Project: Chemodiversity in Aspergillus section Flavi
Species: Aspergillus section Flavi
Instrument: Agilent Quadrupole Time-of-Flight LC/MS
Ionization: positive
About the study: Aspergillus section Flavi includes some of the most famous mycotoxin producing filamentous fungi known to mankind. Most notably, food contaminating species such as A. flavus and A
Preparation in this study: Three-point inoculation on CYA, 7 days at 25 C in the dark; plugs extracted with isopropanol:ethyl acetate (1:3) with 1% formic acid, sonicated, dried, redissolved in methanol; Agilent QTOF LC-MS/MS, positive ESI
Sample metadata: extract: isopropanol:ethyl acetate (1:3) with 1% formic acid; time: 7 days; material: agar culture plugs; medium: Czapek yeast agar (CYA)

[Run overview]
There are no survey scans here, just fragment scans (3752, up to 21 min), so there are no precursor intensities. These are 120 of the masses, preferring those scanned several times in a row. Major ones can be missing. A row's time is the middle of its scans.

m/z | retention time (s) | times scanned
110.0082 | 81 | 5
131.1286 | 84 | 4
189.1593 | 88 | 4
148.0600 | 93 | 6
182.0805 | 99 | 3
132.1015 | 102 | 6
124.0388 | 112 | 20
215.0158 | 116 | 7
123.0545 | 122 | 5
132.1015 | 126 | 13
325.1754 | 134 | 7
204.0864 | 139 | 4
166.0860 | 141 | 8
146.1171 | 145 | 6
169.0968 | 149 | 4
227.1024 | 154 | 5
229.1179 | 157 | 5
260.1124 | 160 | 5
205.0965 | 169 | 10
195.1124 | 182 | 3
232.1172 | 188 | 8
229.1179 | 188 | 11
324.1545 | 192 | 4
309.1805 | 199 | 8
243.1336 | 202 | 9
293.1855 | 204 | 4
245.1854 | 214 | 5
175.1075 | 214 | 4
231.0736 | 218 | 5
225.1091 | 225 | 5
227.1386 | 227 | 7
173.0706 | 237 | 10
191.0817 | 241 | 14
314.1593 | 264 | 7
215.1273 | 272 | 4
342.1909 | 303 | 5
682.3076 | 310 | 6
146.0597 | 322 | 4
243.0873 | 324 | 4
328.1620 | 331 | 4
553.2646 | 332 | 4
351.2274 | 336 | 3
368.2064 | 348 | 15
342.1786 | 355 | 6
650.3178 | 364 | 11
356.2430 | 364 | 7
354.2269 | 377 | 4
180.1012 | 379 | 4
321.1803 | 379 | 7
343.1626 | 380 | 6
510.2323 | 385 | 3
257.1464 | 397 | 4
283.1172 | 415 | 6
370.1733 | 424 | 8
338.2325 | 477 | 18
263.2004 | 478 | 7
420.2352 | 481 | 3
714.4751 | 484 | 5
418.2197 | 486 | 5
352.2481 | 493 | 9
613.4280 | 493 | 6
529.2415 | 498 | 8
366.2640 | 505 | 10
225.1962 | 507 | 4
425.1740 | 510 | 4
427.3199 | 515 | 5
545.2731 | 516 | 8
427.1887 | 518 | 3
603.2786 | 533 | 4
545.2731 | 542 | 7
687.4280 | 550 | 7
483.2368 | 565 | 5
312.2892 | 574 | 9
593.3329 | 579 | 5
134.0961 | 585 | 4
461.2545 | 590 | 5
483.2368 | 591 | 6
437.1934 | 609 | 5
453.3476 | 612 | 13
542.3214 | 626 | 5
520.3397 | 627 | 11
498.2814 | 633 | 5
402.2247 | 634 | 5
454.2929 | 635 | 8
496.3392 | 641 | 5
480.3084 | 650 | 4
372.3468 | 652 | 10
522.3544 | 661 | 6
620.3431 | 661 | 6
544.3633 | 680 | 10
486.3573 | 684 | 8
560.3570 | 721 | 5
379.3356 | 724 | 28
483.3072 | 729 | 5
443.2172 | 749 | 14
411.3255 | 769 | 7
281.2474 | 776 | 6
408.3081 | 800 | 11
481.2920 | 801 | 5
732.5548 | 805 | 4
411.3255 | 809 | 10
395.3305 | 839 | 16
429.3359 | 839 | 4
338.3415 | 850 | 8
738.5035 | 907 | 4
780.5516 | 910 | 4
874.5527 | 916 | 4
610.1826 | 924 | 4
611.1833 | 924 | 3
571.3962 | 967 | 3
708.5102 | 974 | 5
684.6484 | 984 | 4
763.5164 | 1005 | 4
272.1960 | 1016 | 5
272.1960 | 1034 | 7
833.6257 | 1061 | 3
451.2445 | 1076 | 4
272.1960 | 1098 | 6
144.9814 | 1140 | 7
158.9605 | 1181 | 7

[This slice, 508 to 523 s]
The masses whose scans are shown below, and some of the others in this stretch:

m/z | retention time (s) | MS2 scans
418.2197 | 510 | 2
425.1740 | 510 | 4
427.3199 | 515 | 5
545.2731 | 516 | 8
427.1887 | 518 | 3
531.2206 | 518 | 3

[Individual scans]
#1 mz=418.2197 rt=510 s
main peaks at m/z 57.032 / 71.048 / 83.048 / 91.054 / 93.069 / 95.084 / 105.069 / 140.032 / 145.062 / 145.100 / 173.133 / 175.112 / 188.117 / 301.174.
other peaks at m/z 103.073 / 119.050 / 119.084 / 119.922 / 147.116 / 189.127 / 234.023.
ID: C21H33NNaO6+; most likely C21H33NO6 as [M+Na]+. No structure assigned. Estimated probability 0.91. Likely class: Carboxylic acids and derivatives. A better scan would help confirm this.
Peaks: 71.048 C4H7O+; 83.048 C5H7O+; 91.054 C7H7+; 95.084 C7H11+; 105.069 C8H9+; 119.050 C8H7O+; 140.032 C4H7NNaO3+; 145.062 C8H10NaO+; 145.100 C11H13+; 147.116 C11H15+; 173.133 C13H17+; 175.112 C12H15O+; 189.127 C13H17O+

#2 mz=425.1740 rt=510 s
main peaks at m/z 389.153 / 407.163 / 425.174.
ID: Best ion formula, uncertain: C28H25O4+. A better scan would help confirm this. Estimated probability 0.75.
Peaks: 389.153 C28H21O2+ (loss of 2 H2O); 407.163 C28H23O3+ (loss of H2O); 425.174 precursor
Chance of each structure for C28H24O4 [M+H]+: 4-[1-(3-carboxypropyl)perylen-2-yl]butanoic acid, O=C(O)CCCc1cc2cccc3c4cccc5cccc(c(c1CCCC(=O)O)c23)c54 18%; O=C(O)c1cc2c(cc1C(=O)O)Cc1cc3c(cc1C2)Cc1cc2c(cc1C3)CCCC2 5%; none of these 77%

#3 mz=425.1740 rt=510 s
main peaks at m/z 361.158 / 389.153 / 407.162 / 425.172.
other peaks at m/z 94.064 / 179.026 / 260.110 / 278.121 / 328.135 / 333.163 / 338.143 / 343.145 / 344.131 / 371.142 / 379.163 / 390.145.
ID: Best ion formula, uncertain: C28H25O4+. Estimated probability 0.77.
Peaks: 333.163 C26H21+ (loss of C2H4O4); 343.145 C27H19+; 361.158 C27H21O+ (loss of CH2O2 + H2O); 371.142 C28H19O+ (loss of 3 H2O); 389.153 C28H21O2+ (loss of 2 H2O); 407.162 C28H23O3+ (loss of H2O); 425.172 precursor
Chance of each structure for C28H24O4 [M+H]+: 4-[1-(3-carboxypropyl)perylen-2-yl]butanoic acid, O=C(O)CCCc1cc2cccc3c4cccc5cccc(c(c1CCCC(=O)O)c23)c54 24%; O=C(O)c1cc2c(cc1C(=O)O)Cc1cc3c(cc1C2)Cc1cc2c(cc1C3)CCCC2 7%; none of these 69%

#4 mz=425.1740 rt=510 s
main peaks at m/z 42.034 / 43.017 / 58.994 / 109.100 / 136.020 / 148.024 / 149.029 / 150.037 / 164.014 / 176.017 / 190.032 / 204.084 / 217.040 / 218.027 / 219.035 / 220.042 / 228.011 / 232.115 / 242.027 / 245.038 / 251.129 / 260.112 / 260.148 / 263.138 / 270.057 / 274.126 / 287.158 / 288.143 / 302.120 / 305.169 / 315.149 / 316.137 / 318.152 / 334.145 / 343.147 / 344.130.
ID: Best ion formula, uncertain: C28H25O4+. A better scan would help confirm this. Some main peaks are unassigned, so the spectrum may be mixed.

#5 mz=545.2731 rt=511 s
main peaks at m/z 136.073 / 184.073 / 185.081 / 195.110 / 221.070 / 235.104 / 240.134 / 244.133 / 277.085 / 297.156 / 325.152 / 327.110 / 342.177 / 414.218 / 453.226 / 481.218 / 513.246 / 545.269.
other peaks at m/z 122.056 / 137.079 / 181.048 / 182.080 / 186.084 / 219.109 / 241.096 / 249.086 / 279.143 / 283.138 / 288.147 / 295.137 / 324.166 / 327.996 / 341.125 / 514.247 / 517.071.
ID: Best ion formula, uncertain: C29H38N4NaO5+. Estimated probability 0.66.
Peaks: 136.073 C6H11NNaO+; 195.110 C8H16N2NaO2+; 221.070 C14H9N2O+; 241.096 C14H13N2O2+; 244.133 C15H18NO2+; 249.086 C12H13N2O4+; 277.085 C18H13O3+; 295.137 C11H20N4NaO4+; 324.166 C17H23N3NaO2+; 327.110 C19H16N2NaO2+; 342.177 C17H25N3NaO3+; 513.246 C28H34N4NaO4+ (loss of CH4O); 545.269 precursor

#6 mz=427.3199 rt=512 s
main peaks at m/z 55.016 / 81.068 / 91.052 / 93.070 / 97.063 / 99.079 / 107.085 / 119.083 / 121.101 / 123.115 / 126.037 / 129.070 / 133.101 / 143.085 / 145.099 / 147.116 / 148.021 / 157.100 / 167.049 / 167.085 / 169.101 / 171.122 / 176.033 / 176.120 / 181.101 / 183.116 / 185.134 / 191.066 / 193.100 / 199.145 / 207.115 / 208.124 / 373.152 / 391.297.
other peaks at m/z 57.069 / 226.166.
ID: Best ion formula, uncertain: C28H43O3+.

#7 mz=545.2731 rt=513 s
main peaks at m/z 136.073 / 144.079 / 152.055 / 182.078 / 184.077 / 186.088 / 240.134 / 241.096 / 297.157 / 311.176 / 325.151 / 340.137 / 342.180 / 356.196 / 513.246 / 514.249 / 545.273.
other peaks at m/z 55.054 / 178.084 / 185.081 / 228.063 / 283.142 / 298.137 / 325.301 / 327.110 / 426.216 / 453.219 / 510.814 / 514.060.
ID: Neutral losses: CH4O to 513.246. By mass alone: 144.079 C10H10N+, 55.054 C4H7+.

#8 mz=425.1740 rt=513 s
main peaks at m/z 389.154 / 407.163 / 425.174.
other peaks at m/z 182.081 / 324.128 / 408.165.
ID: Best ion formula, uncertain: C28H25O4+. A better scan would help confirm this. Estimated probability 0.75.
Peaks: 389.154 C28H21O2+ (loss of 2 H2O); 407.163 C28H23O3+ (loss of H2O); 425.174 precursor
Chance of each structure for C28H24O4 [M+H]+: 4-[1-(3-carboxypropyl)perylen-2-yl]butanoic acid, O=C(O)CCCc1cc2cccc3c4cccc5cccc(c(c1CCCC(=O)O)c23)c54 18%; O=C(O)c1cc2c(cc1C(=O)O)Cc1cc3c(cc1C2)Cc1cc2c(cc1C3)CCCC2 5%; none of these 77%

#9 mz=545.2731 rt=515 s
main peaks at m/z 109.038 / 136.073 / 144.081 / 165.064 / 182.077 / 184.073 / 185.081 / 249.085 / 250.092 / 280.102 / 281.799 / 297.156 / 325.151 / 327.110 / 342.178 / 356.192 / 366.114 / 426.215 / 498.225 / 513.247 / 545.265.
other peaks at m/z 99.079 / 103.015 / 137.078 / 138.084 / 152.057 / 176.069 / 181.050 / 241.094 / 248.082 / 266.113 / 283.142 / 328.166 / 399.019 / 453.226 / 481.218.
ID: Neutral losses: CH4O to 513.247. By mass alone: 144.081 C10H10N+.

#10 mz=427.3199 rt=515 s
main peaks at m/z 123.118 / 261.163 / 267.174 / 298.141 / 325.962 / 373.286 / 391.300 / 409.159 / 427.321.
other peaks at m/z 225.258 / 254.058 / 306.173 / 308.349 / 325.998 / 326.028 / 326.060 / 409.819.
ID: Best ion formula, uncertain: C28H43O3+. A better scan would help confirm this.

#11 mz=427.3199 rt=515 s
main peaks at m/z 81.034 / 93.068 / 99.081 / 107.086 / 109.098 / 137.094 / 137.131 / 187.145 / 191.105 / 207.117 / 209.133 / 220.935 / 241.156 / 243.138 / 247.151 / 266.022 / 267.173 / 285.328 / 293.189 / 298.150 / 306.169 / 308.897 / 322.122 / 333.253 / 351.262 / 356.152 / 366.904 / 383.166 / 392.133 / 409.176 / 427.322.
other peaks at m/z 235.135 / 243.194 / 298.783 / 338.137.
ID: Best ion formula, uncertain: C28H43O3+. Some main peaks are unassigned, so the spectrum may be mixed.

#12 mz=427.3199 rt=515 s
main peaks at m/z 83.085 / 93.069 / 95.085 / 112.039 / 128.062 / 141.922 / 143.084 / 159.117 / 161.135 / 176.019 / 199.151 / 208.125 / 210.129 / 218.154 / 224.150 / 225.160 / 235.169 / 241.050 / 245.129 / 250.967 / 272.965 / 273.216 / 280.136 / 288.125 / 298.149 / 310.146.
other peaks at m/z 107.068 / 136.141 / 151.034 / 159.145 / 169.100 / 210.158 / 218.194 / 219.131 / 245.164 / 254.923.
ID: Best ion formula, uncertain: C28H43O3+. Some main peaks are unassigned, so the spectrum may be mixed.

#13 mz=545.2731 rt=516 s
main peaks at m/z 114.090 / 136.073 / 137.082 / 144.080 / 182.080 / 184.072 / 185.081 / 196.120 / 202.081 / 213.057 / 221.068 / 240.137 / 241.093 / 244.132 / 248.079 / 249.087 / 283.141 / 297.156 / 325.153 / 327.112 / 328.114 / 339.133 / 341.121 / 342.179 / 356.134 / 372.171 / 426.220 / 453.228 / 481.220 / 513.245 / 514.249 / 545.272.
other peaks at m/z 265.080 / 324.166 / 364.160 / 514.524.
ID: Neutral losses: CH4O to 513.245. By mass alone: 144.080 C10H10N+.

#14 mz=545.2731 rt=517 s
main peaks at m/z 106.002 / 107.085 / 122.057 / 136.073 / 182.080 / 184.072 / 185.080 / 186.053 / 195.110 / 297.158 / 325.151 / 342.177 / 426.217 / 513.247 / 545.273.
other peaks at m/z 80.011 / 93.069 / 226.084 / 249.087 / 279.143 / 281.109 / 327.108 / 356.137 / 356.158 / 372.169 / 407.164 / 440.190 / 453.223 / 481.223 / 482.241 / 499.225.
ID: Neutral losses: CH4O to 513.247. By mass alone: 107.085 C8H11+, 93.069 C7H9+.

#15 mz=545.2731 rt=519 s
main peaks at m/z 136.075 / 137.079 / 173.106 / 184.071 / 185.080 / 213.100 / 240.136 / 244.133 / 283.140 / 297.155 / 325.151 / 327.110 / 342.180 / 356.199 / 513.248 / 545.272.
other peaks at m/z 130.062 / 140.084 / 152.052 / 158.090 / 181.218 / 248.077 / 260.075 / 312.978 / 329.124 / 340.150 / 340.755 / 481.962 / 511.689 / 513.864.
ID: Neutral losses: CH4O to 513.248. By mass alone: 173.106 C11H13N2+.

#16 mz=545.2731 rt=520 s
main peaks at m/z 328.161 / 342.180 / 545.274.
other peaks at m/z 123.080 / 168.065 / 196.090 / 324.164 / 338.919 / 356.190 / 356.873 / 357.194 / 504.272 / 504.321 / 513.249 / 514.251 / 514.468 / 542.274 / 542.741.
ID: Neutral losses: CH4O to 513.249. By mass alone: 168.065 C8H10NO3+, 123.080 C8H11O+.

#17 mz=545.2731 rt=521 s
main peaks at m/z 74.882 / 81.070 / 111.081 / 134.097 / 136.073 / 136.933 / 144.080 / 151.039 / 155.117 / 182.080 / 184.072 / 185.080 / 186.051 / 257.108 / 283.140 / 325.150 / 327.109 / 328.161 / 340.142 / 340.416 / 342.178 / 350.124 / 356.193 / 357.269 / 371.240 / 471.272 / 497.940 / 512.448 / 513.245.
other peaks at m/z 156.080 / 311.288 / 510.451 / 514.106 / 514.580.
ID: Neutral losses: CH4O to 513.245, C2H2O3 to 471.272. By mass alone: 156.080 C11H10N+, 144.080 C10H10N+, 134.097 C9H12N+, 111.081 C7H11O+, 81.070 C6H9+.

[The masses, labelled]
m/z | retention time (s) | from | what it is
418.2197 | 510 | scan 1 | probably C21H33NO6 [M+Na]+
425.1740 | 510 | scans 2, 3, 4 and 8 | tentatively C28H25O4+
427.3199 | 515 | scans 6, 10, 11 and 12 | tentatively C28H43O3+
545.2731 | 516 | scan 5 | tentatively C29H38N4NaO5+
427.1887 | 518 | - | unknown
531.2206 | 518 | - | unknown